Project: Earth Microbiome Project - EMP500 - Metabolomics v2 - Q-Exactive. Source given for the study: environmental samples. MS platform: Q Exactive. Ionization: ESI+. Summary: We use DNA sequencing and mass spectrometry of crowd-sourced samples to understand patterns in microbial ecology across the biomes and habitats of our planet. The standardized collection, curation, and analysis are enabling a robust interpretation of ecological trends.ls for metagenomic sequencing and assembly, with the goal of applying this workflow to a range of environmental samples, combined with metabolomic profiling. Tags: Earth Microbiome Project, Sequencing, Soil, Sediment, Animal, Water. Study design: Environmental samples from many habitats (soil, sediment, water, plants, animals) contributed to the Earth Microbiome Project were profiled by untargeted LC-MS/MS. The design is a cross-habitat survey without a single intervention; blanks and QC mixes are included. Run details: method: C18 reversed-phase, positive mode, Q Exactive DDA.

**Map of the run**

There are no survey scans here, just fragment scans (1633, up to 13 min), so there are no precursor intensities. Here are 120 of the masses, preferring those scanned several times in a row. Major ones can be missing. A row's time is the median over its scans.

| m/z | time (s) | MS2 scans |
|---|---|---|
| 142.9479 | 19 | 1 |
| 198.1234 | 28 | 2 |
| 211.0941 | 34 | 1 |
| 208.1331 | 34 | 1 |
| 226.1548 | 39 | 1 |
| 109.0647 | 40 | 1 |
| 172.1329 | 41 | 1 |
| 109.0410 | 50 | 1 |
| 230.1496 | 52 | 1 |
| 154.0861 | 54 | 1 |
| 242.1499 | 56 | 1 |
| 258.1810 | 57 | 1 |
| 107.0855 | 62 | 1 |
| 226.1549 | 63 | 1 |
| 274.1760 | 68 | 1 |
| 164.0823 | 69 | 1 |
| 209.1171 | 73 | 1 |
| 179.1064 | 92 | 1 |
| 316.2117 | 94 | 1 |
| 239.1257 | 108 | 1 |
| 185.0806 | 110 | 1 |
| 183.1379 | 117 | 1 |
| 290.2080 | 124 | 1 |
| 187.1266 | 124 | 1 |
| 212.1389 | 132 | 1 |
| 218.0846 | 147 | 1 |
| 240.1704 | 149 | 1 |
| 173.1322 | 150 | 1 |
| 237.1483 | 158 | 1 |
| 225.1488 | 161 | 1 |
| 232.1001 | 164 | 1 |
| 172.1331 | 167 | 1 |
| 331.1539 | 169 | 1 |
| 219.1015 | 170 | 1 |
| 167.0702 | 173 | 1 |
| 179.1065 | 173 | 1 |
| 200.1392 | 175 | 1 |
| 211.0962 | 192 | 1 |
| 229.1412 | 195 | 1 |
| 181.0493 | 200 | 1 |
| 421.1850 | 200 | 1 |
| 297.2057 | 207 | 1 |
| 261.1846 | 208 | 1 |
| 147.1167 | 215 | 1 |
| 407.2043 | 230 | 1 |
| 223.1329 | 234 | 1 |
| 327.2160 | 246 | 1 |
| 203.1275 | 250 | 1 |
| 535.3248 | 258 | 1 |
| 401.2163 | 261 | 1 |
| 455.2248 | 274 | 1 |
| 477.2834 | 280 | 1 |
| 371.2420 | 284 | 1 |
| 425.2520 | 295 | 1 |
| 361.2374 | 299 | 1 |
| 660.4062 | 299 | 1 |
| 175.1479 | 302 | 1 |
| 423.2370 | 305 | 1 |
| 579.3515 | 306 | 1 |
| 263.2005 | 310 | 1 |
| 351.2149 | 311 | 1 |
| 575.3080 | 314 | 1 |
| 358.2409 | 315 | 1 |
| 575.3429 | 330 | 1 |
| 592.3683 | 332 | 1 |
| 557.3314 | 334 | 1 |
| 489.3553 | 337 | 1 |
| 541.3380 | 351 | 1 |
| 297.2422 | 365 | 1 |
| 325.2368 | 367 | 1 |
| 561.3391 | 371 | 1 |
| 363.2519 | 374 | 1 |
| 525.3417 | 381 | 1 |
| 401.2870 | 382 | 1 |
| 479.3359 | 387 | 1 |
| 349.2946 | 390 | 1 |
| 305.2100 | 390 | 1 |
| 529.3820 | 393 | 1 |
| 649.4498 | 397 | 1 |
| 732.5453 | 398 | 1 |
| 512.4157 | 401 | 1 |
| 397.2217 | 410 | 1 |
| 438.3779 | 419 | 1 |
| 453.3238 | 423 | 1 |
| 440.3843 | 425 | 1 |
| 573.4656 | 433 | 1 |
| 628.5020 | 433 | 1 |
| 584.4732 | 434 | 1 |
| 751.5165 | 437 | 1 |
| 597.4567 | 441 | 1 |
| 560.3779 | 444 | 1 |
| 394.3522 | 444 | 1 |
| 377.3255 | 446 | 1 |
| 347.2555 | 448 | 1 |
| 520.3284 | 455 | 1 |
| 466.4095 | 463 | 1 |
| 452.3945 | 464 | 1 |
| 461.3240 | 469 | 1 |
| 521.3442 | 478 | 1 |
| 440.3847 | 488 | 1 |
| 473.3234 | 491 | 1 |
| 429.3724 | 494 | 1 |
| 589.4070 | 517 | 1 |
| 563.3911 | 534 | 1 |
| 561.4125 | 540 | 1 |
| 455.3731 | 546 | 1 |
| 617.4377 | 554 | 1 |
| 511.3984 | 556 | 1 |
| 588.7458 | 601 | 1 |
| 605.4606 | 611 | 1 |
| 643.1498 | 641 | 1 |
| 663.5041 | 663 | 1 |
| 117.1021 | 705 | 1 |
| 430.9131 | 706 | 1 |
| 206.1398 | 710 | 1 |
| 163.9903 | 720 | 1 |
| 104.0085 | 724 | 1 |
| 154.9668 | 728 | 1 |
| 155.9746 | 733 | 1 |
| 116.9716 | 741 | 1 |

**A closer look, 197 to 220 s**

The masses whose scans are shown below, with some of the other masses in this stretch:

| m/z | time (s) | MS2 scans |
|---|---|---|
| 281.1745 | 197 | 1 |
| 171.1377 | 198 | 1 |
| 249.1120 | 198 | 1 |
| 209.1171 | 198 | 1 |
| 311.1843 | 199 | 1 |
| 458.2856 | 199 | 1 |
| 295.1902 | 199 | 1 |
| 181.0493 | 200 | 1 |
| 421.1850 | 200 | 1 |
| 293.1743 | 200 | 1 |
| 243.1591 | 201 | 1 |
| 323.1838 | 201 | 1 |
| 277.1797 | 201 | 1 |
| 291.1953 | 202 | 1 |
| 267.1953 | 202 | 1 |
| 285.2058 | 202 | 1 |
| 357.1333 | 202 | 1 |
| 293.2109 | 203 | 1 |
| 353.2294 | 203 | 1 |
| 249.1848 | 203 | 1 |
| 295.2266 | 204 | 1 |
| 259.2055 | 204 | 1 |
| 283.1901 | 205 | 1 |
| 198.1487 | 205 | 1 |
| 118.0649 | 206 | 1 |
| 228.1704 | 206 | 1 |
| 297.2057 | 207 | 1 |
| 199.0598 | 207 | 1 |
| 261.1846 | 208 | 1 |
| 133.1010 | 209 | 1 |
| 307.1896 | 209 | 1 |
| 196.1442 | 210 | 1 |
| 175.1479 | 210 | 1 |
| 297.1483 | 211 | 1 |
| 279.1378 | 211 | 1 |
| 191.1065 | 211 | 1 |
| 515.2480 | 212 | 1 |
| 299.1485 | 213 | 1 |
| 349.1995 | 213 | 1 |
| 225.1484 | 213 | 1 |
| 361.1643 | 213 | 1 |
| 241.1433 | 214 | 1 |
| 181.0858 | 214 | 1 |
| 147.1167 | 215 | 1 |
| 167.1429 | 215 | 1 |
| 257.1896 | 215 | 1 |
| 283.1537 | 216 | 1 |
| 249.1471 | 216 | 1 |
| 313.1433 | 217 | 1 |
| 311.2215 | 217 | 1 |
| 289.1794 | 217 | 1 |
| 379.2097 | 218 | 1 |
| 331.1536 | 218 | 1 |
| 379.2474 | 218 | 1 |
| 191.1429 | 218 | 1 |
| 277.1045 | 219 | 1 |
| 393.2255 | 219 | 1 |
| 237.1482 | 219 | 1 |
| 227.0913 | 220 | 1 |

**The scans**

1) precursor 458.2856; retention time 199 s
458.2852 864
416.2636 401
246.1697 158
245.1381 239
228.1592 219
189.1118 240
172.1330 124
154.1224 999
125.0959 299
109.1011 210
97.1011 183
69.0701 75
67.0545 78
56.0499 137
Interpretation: Ion C22H40N3O7+, likely [M+H]+ of C22H39N3O7; structure open.
Assigned peaks:
- 458.2852 C22H40N3O7+ (precursor)
- 416.2636 C21H38NO7+
- 246.1697 C12H24NO4+
- 245.1381 C12H21O5+
- 228.1592 C12H22NO3+
- 189.1118 C9H17O4+
- 172.1330 C9H18NO2+
- 154.1224 C9H16NO+
- 109.1011 C8H13+
- 97.1011 C7H13+
- 69.0701 C5H9+
- 67.0545 C5H7+
- 56.0499 C3H6N+

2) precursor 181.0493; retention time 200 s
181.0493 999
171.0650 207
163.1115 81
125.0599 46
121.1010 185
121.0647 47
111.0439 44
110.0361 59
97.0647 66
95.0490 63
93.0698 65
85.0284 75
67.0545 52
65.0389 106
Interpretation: [M+H-H2O]+ of C9H10O5; best candidate, uncertain: Syringic acid, COc1cc(C(=O)O)cc(OC)c1O.
Structure candidates for C9H10O5 [M+H-H2O]+, most likely first:
- Syringic acid, COc1cc(C(=O)O)cc(OC)c1O 56%
- 3-Hydroxy-4,5-dimethoxybenzoic acid, COc1cc(C(=O)O)cc(O)c1OC 5%
- something else 39%
Assigned peaks:
- 181.0493 C9H9O4+ (precursor)
- 125.0599 C7H9O2+
- 111.0439 C6H7O2+
- 110.0361 C6H6O2+•
- 97.0647 C6H9O+
- 95.0490 C6H7O+
- 93.0698 C7H9+
- 85.0284 C4H5O2+
- 67.0545 C5H7+
- 65.0389 C5H5+

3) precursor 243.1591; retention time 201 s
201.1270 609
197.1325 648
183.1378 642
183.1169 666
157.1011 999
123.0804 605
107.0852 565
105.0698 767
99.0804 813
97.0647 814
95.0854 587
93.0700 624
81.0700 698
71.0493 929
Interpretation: Best ion formula, uncertain: C13H23O4+.
Assigned peaks:
- 183.1378 C11H19O2+
- 157.1011 C12H13+
- 123.0804 C8H11O+
- 107.0852 C8H11+
- 105.0698 C8H9+
- 99.0804 C6H11O+
- 97.0647 C6H9O+
- 95.0854 C7H11+
- 93.0700 C7H9+
- 81.0700 C6H9+
- 71.0493 C4H7O+

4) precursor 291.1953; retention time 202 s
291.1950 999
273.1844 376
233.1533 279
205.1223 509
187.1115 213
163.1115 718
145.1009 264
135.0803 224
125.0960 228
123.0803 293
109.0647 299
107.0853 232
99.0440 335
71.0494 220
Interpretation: Ion formula C18H27O3+; adduct and structure open.
Assigned peaks:
- 291.1950 C18H27O3+ (precursor)
- 273.1844 C18H25O2+
- 233.1533 C15H21O2+
- 205.1223 C13H17O2+
- 187.1115 C13H15O+
- 163.1115 C11H15O+
- 145.1009 C11H13+
- 135.0803 C9H11O+
- 123.0803 C8H11O+
- 109.0647 C7H9O+
- 107.0853 C8H11+
- 99.0440 C5H7O2+
- 71.0494 C4H7O+

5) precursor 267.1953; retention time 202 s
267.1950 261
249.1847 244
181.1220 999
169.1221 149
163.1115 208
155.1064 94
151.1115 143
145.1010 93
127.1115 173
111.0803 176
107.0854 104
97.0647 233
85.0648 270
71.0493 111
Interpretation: Ion formula C16H27O3+; adduct and structure open.
Assigned peaks:
- 267.1950 C16H27O3+ (precursor)
- 249.1847 C16H25O2+
- 181.1220 C11H17O2+
- 169.1221 C10H17O2+
- 163.1115 C11H15O+
- 155.1064 C9H15O2+
- 151.1115 C10H15O+
- 145.1010 C11H13+
- 127.1115 C8H15O+
- 111.0803 C7H11O+
- 107.0854 C8H11+
- 97.0647 C6H9O+
- 85.0648 C5H9O+
- 71.0493 C4H7O+

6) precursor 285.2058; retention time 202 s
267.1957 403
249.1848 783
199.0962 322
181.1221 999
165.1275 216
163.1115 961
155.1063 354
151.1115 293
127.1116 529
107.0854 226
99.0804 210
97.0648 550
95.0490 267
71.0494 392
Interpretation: Ion formula C16H29O4+; adduct and structure open.
Assigned peaks:
- 267.1957 C16H27O3+
- 249.1848 C16H25O2+
- 199.0962 C10H15O4+
- 181.1221 C11H17O2+
- 165.1275 C11H17O+
- 155.1063 C9H15O2+
- 151.1115 C10H15O+
- 127.1116 C8H15O+
- 107.0854 C8H11+
- 99.0804 C6H11O+
- 97.0648 C6H9O+
- 95.0490 C6H7O+
- 71.0494 C4H7O+

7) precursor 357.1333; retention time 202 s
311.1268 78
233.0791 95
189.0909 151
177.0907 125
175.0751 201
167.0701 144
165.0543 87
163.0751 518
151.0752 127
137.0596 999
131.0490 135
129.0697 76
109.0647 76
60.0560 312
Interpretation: Ion C20H21O6+, likely [M+H]+ of C20H20O6; structure open.
Structure candidates, most likely first:
- Conidendrin, COc1cc(C2c3cc(O)c(OC)cc3CC3C(=O)OCC32)ccc1O as [M+H]+ 49%
- Acutissimalignan b, COc1cc(C=C2C(=O)OCC2Cc2ccc(O)c(OC)c2)ccc1O as [M+H]+ 11%
- Nortrachelogenin, COc1cc(CC2COC(=O)C2(O)Cc2ccc(O)c(OC)c2)ccc1O as [M+H-H2O]+ 11%
- COc1cc(CC2(O)CC(c3ccc(O)c(OC)c3)COC2=O)ccc1O as [M+H-H2O]+ 4%
- something else 25%
Assigned peaks:
- 311.1268 C19H19O4+
- 189.0909 C12H13O2+
- 177.0907 C11H13O2+
- 175.0751 C11H11O2+
- 167.0701 C9H11O3+
- 165.0543 C9H9O3+
- 163.0751 C10H11O2+
- 151.0752 C9H11O2+
- 137.0596 C8H9O2+
- 131.0490 C9H7O+
- 129.0697 C10H9+
- 109.0647 C7H9O+

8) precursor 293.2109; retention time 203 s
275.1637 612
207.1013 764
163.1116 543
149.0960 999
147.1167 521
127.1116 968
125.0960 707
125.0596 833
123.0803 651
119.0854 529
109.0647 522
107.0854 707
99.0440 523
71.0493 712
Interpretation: Ion formula C18H29O3+; adduct and structure open.
Assigned peaks:
- 207.1013 C12H15O3+
- 163.1116 C11H15O+
- 149.0960 C10H13O+
- 147.1167 C11H15+
- 127.1116 C8H15O+
- 125.0596 C7H9O2+
- 123.0803 C8H11O+
- 119.0854 C9H11+
- 109.0647 C7H9O+
- 107.0854 C8H11+
- 99.0440 C5H7O2+
- 71.0493 C4H7O+

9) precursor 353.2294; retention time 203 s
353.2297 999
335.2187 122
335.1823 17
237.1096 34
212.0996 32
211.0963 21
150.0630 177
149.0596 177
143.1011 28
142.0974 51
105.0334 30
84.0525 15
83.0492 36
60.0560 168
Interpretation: Best ion formula, uncertain: C18H34NaO5+. A better scan would help confirm this.
Assigned peaks:
- 353.2297 C18H34NaO5+ (precursor)
- 335.2187 C18H32NaO4+
- 237.1096 C11H18NaO4+
- 149.0596 C9H9O2+
- 105.0334 C7H5O+
- 83.0492 C5H7O+

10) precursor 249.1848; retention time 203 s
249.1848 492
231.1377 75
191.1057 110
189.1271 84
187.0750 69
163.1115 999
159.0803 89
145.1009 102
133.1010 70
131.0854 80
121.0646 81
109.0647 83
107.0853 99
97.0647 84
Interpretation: Ion formula C16H25O2+; adduct and structure open.
Assigned peaks:
- 249.1848 C16H25O2+ (precursor)
- 191.1057 C12H15O2+
- 189.1271 C13H17O+
- 163.1115 C11H15O+
- 145.1009 C11H13+
- 133.1010 C10H13+
- 131.0854 C10H11+
- 121.0646 C8H9O+
- 109.0647 C7H9O+
- 107.0853 C8H11+
- 97.0647 C6H9O+

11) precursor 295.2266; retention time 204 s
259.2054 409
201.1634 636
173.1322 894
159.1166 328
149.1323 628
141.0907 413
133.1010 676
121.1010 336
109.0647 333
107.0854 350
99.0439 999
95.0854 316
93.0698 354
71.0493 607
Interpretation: Ion formula C18H31O3+; adduct and structure open.
Assigned peaks:
- 259.2054 C18H27O+
- 201.1634 C15H21+
- 159.1166 C12H15+
- 149.1323 C11H17+
- 141.0907 C8H13O2+
- 133.1010 C10H13+
- 121.1010 C9H13+
- 109.0647 C7H9O+
- 107.0854 C8H11+
- 99.0439 C5H7O2+
- 95.0854 C7H11+
- 93.0698 C7H9+
- 71.0493 C4H7O+

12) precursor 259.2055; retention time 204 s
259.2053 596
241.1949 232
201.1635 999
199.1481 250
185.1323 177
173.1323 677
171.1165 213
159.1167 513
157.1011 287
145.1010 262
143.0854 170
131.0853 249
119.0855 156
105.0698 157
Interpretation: Ion formula C18H27O+; adduct and structure open.
Assigned peaks:
- 259.2053 C18H27O+ (precursor)
- 241.1949 C18H25+
- 201.1635 C15H21+
- 199.1481 C15H19+
- 185.1323 C14H17+
- 173.1323 C13H17+
- 171.1165 C13H15+
- 159.1167 C12H15+
- 157.1011 C12H13+
- 145.1010 C11H13+
- 143.0854 C11H11+
- 131.0853 C10H11+
- 119.0855 C9H11+
- 105.0698 C8H9+

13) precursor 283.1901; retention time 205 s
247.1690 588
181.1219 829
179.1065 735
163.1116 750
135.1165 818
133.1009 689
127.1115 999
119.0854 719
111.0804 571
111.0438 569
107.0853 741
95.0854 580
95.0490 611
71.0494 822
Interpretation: Ion C16H27O4+, likely [M+H]+ of C16H26O4; structure open.
Structure candidates for C16H26O4 [M+H]+, most likely first:
- CC1CCC2C(C)C(C)OC3OC4(C)CCC1C32OO4 15%
- CCCC12CCC3C(C)CCC4CCOC(O1)C43OO2 6%
- something else 79%
Assigned peaks:
- 247.1690 C16H23O2+
- 181.1219 C11H17O2+
- 179.1065 C11H15O2+
- 163.1116 C11H15O+
- 135.1165 C10H15+
- 133.1009 C10H13+
- 127.1115 C8H15O+
- 119.0854 C9H11+
- 111.0804 C7H11O+
- 111.0438 C6H7O2+
- 107.0853 C8H11+
- 95.0854 C7H11+
- 95.0490 C6H7O+
- 71.0494 C4H7O+

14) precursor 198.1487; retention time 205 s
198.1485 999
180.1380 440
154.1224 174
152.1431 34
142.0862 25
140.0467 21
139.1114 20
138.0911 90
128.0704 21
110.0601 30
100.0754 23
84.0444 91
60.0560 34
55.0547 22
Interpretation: Ion formula C11H20NO2+; adduct and structure open.
Assigned peaks:
- 198.1485 C11H20NO2+ (precursor)
- 180.1380 C11H18NO+
- 154.1224 C9H16NO+
- 152.1431 C10H18N+
- 142.0862 C7H12NO2+
- 139.1114 C9H15O+
- 138.0911 C8H12NO+
- 128.0704 C6H10NO2+
- 110.0601 C6H8NO+
- 100.0754 C5H10NO+
- 84.0444 C4H6NO+
- 55.0547 C4H7+

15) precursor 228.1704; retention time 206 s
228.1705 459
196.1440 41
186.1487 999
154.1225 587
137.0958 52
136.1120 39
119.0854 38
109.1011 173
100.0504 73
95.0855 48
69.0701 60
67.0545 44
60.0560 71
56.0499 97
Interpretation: Ion formula C11H22N3O2+; adduct and structure open.
Assigned peaks:
- 228.1705 C11H22N3O2+ (precursor)
- 196.1440 C10H18N3O+
- 186.1487 C10H20NO2+
- 154.1225 C9H16NO+
- 137.0958 C9H13O+
- 109.1011 C8H13+
- 100.0504 C3H6N3O+
- 95.0855 C7H11+
- 69.0701 C5H9+
- 67.0545 C5H7+
- 56.0499 C3H6N+

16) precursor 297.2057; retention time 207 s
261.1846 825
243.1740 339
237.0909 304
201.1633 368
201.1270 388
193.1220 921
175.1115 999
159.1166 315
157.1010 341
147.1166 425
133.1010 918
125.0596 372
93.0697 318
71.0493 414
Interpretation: Ion C17H29O4+, likely [M+H]+ of C17H28O4; structure open.
Structure candidates for C17H28O4 [M+H]+, most likely first:
- Albocycline K3, CC1=CC=CC(C)(O)CCC(=O)OC(C)C(C)CCC1O 11%
- 2,3-dihydrocineromycin B, CC1=CCCC(C)C(C)OC(=O)CCC(C)(O)C=CC1O 7%
- something else 82%
Assigned peaks:
- 261.1846 C17H25O2+
- 243.1740 C17H23O+
- 201.1633 C15H21+
- 201.1270 C14H17O+
- 193.1220 C12H17O2+
- 159.1166 C12H15+
- 157.1010 C12H13+
- 147.1166 C11H15+
- 133.1010 C10H13+
- 125.0596 C7H9O2+
- 93.0697 C7H9+
- 71.0493 C4H7O+

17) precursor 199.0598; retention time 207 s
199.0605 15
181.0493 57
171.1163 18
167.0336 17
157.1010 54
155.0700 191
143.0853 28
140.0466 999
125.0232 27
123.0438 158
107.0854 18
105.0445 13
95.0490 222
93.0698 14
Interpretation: Neutral formula C9H10O5 ([M+H]+); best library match Syringic acid, SMILES COc1cc(C(=O)O)cc(OC)c1O. Belongs to Benzene and substituted derivatives.
Assigned peaks:
- 199.0605 C9H11O5+ (precursor)
- 181.0493 C9H9O4+
- 167.0336 C8H7O4+
- 155.0700 C8H11O3+
- 140.0466 C7H8O3+•
- 125.0232 C6H5O3+
- 123.0438 C7H7O2+
- 95.0490 C6H7O+

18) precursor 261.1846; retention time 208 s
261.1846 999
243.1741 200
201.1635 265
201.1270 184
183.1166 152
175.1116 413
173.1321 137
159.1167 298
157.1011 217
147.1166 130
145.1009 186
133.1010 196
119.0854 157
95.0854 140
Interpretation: Appears at about the same time as scan 16, and together they fit one molecule, C17H28O4, as [M+H]+ there and [M+H-2H2O]+ here. That would make the ion C17H25O2+.
Assigned peaks:
- 261.1846 C17H25O2+ (precursor)
- 243.1741 C17H23O+
- 201.1635 C15H21+
- 201.1270 C14H17O+
- 183.1166 C14H15+
- 175.1116 C12H15O+
- 173.1321 C13H17+
- 159.1167 C12H15+
- 157.1011 C12H13+
- 147.1166 C11H15+
- 145.1009 C11H13+
- 133.1010 C10H13+
- 119.0854 C9H11+
- 95.0854 C7H11+

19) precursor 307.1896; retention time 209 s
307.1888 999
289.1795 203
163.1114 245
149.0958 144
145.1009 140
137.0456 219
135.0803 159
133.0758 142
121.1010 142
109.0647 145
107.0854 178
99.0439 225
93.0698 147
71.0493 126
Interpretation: Ion formula C18H27O4+; adduct and structure open.
Assigned peaks:
- 307.1888 C18H27O4+ (precursor)
- 289.1795 C18H25O3+
- 163.1114 C11H15O+
- 149.0958 C10H13O+
- 145.1009 C11H13+
- 135.0803 C9H11O+
- 121.1010 C9H13+
- 109.0647 C7H9O+
- 107.0854 C8H11+
- 99.0439 C5H7O2+
- 93.0698 C7H9+
- 71.0493 C4H7O+

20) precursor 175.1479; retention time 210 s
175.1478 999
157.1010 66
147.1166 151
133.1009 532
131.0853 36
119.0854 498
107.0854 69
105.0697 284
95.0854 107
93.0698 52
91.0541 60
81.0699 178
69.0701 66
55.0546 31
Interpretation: Ion formula C13H19+; adduct and structure open.
Structure candidates for C13H20O [M+H-H2O]+, most likely first:
- 2,5,5-trimethyl-1,3,6,7-tetrahydronaphthalen-2-ol, CC1(O)CC=C2C(=CCCC2(C)C)C1 12%
- CC1=CC2=CC(O)CC(C)(C)C2CC1 (in silico) 3%
- something else 85%
Assigned peaks:
- 175.1478 C13H19+ (precursor)
- 147.1166 C11H15+
- 133.1009 C10H13+
- 131.0853 C10H11+
- 119.0854 C9H11+
- 107.0854 C8H11+
- 105.0697 C8H9+
- 95.0854 C7H11+
- 93.0698 C7H9+
- 91.0541 C7H7+
- 81.0699 C6H9+
- 69.0701 C5H9+
- 55.0546 C4H7+

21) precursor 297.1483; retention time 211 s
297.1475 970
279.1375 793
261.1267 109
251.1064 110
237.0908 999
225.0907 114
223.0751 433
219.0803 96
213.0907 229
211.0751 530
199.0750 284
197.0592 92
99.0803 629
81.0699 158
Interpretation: Ion formula C19H21O3+; adduct and structure open.
Assigned peaks:
- 297.1475 C19H21O3+ (precursor)
- 279.1375 C19H19O2+
- 261.1267 C19H17O+
- 251.1064 C17H15O2+
- 237.0908 C16H13O2+
- 225.0907 C15H13O2+
- 223.0751 C15H11O2+
- 219.0803 C16H11O+
- 213.0907 C14H13O2+
- 211.0751 C14H11O2+
- 199.0750 C13H11O2+
- 197.0592 C13H9O2+
- 99.0803 C6H11O+
- 81.0699 C6H9+

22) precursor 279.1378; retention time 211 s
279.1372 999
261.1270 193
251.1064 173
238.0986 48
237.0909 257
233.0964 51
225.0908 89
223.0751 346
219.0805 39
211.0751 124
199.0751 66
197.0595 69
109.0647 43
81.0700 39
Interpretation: Ion formula C19H19O2+; adduct and structure open.
Assigned peaks:
- 279.1372 C19H19O2+ (precursor)
- 261.1270 C19H17O+
- 251.1064 C17H15O2+
- 238.0986 C16H14O2+•
- 237.0909 C16H13O2+
- 233.0964 C17H13O+
- 225.0908 C15H13O2+
- 223.0751 C15H11O2+
- 219.0805 C16H11O+
- 211.0751 C14H11O2+
- 199.0751 C13H11O2+
- 197.0595 C13H9O2+
- 109.0647 C7H9O+
- 81.0700 C6H9+

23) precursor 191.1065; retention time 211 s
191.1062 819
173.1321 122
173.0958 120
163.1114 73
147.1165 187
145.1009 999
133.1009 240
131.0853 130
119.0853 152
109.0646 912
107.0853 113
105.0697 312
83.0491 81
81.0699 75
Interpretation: Ion formula C12H15O2+; adduct and structure open.
Assigned peaks:
- 191.1062 C12H15O2+ (precursor)
- 173.0958 C12H13O+
- 163.1114 C11H15O+
- 147.1165 C11H15+
- 145.1009 C11H13+
- 133.1009 C10H13+
- 131.0853 C10H11+
- 119.0853 C9H11+
- 109.0646 C7H9O+
- 107.0853 C8H11+
- 105.0697 C8H9+
- 83.0491 C5H7O+
- 81.0699 C6H9+

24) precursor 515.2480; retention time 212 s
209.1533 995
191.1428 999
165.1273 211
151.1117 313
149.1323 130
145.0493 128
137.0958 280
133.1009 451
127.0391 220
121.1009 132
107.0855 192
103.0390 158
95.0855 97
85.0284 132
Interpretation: Ion formula C25H39O11+; adduct and structure open.
Assigned peaks:
- 209.1533 C13H21O2+
- 191.1428 C13H19O+
- 165.1273 C11H17O+
- 151.1117 C10H15O+
- 149.1323 C11H17+
- 145.0493 C6H9O4+
- 137.0958 C9H13O+
- 133.1009 C10H13+
- 127.0391 C6H7O3+
- 121.1009 C9H13+
- 107.0855 C8H11+
- 103.0390 C4H7O3+
- 95.0855 C7H11+
- 85.0284 C4H5O2+

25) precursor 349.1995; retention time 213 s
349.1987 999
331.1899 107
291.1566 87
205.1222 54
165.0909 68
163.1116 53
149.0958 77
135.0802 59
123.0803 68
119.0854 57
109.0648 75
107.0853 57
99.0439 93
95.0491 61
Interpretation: Ion formula C20H29O5+; adduct and structure open.
Assigned peaks:
- 349.1987 C20H29O5+ (precursor)
- 331.1899 C20H27O4+
- 205.1222 C13H17O2+
- 165.0909 C10H13O2+
- 163.1116 C11H15O+
- 149.0958 C10H13O+
- 135.0802 C9H11O+
- 123.0803 C8H11O+
- 119.0854 C9H11+
- 109.0648 C7H9O+
- 107.0853 C8H11+
- 99.0439 C5H7O2+
- 95.0491 C6H7O+

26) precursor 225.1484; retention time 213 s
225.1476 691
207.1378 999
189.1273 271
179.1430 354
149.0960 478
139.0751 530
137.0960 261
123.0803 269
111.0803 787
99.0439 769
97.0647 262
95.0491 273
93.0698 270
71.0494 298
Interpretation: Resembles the [M+H-H2O]+ spectrum of 2-(6-hydroxy-6-methyloctyl)-2H-furan-5-one (CCC(C)(O)CCCCCC1C=CC(=O)O1, m/z 209.1536); the precursor differs by +O. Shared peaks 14, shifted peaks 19. Ion formula C13H21O3+. Treat the relationship as a lead only.
Assigned peaks:
- 225.1476 C13H21O3+ (precursor)
- 207.1378 C13H19O2+
- 189.1273 C13H17O+
- 179.1430 C12H19O+
- 149.0960 C10H13O+
- 139.0751 C8H11O2+
- 137.0960 C9H13O+
- 123.0803 C8H11O+
- 111.0803 C7H11O+
- 99.0439 C5H7O2+
- 97.0647 C6H9O+
- 95.0491 C6H7O+
- 93.0698 C7H9+
- 71.0494 C4H7O+

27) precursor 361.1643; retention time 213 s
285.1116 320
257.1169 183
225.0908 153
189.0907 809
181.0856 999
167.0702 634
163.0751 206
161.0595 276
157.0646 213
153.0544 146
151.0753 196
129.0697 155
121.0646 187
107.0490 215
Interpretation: Ion formula C20H25O6+; adduct and structure open.
Assigned peaks:
- 285.1116 C17H17O4+
- 257.1169 C16H17O3+
- 225.0908 C15H13O2+
- 189.0907 C12H13O2+
- 181.0856 C10H13O3+
- 167.0702 C9H11O3+
- 163.0751 C10H11O2+
- 161.0595 C10H9O2+
- 157.0646 C11H9O+
- 153.0544 C8H9O3+
- 151.0753 C9H11O2+
- 129.0697 C10H9+
- 121.0646 C8H9O+
- 107.0490 C7H7O+

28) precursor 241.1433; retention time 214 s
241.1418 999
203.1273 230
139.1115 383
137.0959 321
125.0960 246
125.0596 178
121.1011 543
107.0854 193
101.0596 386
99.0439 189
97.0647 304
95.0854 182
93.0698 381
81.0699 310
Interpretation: Ion formula C13H21O4+; adduct and structure open.
Structure candidates for C13H20O4 [M+H]+, most likely first:
- C#CCOC(=O)CCCCCCCCC(=O)O (in silico) 12%
- something else 88%
Assigned peaks:
- 241.1418 C13H21O4+ (precursor)
- 203.1273 C10H19O4+
- 139.1115 C9H15O+
- 137.0959 C9H13O+
- 125.0596 C7H9O2+
- 121.1011 C9H13+
- 107.0854 C8H11+
- 101.0596 C5H9O2+
- 99.0439 C5H7O2+
- 97.0647 C6H9O+
- 95.0854 C7H11+
- 93.0698 C7H9+
- 81.0699 C6H9+

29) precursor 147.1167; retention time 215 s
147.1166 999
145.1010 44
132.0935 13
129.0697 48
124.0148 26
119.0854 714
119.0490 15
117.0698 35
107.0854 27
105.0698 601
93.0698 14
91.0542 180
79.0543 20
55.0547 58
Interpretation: Ion formula C11H15+; adduct and structure open.
Assigned peaks:
- 147.1166 C11H15+ (precursor)
- 119.0854 C9H11+
- 117.0698 C9H9+
- 105.0698 C8H9+
- 91.0542 C7H7+
- 55.0547 C4H7+

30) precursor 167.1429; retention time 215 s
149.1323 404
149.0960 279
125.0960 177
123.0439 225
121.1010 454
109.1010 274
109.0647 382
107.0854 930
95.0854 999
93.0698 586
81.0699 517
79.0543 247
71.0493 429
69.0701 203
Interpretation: Ion formula C11H19O+; adduct and structure open.
Assigned peaks:
- 149.1323 C11H17+
- 121.1010 C9H13+
- 109.1010 C8H13+
- 109.0647 C7H9O+
- 107.0854 C8H11+
- 95.0854 C7H11+
- 93.0698 C7H9+
- 81.0699 C6H9+
- 79.0543 C6H7+
- 71.0493 C4H7O+
- 69.0701 C5H9+

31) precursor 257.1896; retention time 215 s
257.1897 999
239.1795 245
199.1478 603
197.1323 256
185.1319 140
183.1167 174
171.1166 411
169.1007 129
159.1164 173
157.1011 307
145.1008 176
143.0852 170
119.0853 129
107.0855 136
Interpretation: Ion formula C18H25O+; adduct and structure open.
Structure candidates for C18H26O2 [M+H-H2O]+, most likely first:
- CC(=O)C=CC=C(C)C=CC1=C(C)C(O)CCC1(C)C 15%
- CC(=O)C=CC=C(C)C=CC1=C(C)CCC(O)C1(C)C (in silico) 5%
- CC(=O)C=CC=C(C)C=CC1C(C)=CC(O)CC1(C)C 3%
- something else 77%
Assigned peaks:
- 257.1897 C18H25O+ (precursor)
- 239.1795 C18H23+
- 199.1478 C15H19+
- 197.1323 C15H17+
- 185.1319 C14H17+
- 183.1167 C14H15+
- 171.1166 C13H15+
- 169.1007 C13H13+
- 159.1164 C12H15+
- 157.1011 C12H13+
- 145.1008 C11H13+
- 143.0852 C11H11+
- 119.0853 C9H11+
- 107.0855 C8H11+

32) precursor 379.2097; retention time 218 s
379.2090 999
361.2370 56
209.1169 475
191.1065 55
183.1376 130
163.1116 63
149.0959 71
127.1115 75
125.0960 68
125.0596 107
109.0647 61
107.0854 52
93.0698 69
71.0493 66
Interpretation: Small ions: 163.1116 C11H15O+, 149.0959 C10H13O+, 127.1115 C8H15O+, 125.0596 C7H9O2+, 109.0647 C7H9O+, 107.0854 C8H11+, 93.0698 C7H9+, 71.0493 C4H7O+. Tentative formulas, best first: C19H32NaO6+, score 0.08. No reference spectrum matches.

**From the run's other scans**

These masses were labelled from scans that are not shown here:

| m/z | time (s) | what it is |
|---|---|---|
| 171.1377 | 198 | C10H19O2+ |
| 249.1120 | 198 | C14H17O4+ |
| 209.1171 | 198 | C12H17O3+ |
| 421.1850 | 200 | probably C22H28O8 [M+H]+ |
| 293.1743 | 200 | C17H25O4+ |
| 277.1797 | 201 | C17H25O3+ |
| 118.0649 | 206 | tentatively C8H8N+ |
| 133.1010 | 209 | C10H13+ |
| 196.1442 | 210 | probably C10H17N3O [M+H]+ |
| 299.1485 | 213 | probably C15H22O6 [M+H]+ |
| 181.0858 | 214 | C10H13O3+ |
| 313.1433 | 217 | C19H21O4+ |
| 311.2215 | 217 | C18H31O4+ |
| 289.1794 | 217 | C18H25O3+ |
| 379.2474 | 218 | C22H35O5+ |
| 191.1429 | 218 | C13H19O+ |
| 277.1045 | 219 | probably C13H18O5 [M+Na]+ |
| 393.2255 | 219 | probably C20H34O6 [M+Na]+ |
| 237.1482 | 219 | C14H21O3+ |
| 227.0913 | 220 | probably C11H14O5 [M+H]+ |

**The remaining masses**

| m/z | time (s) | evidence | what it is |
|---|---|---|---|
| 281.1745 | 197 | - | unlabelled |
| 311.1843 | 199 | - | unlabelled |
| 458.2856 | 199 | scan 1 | probably C22H39N3O7 [M+H]+ |
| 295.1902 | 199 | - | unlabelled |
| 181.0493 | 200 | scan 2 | tentatively Syringic acid, C9H10O5 [M+H-H2O]+ |
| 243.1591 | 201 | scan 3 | tentatively C13H23O4+ |
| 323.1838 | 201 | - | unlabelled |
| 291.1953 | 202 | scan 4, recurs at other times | C18H27O3+ (perhaps background, or a peak's tail) |
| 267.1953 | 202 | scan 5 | C16H27O3+ |
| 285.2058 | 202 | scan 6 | C16H29O4+ |
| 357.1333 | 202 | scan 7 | probably C20H20O6 [M+H]+ |
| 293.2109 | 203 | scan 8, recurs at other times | C18H29O3+ (perhaps background, or a peak's tail) |
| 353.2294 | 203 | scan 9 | tentatively C18H34NaO5+ |
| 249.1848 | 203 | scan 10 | C16H25O2+ |
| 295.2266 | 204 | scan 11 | C18H31O3+ |
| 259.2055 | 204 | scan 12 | C18H27O+ |
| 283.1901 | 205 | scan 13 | probably C16H26O4 [M+H]+ |
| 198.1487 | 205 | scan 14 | C11H20NO2+ |
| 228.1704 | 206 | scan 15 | C11H22N3O2+ |
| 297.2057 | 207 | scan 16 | probably C17H28O4 [M+H]+ |
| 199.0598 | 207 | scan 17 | putatively Syringic acid, C9H10O5 [M+H]+ |
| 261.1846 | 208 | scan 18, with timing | probably [M+H-2H2O]+ of the molecule that gives 297.2057 (C17H28O4) |
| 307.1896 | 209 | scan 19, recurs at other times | C18H27O4+ (perhaps background, or a peak's tail) |
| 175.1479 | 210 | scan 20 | C13H19+ |
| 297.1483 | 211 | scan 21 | C19H21O3+ |
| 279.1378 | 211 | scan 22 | C19H19O2+ |
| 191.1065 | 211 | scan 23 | C12H15O2+ |
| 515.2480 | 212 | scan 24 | C25H39O11+ |
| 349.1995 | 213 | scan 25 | C20H29O5+ |
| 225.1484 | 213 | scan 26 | C13H21O3+ |
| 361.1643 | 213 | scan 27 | C20H25O6+ |
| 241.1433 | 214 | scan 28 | C13H21O4+ |
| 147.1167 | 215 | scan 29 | C11H15+ |
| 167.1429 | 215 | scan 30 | C11H19O+ |
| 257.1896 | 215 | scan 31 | C18H25O+ |
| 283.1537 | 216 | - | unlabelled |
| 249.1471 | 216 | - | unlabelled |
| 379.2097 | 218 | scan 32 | unlabelled |
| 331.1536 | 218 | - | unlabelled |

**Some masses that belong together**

- At 207 s, 2 masses probably come from one molecule, C17H28O4: 297.2057 [M+H]+ and 261.1846 [M+H-2H2O]+.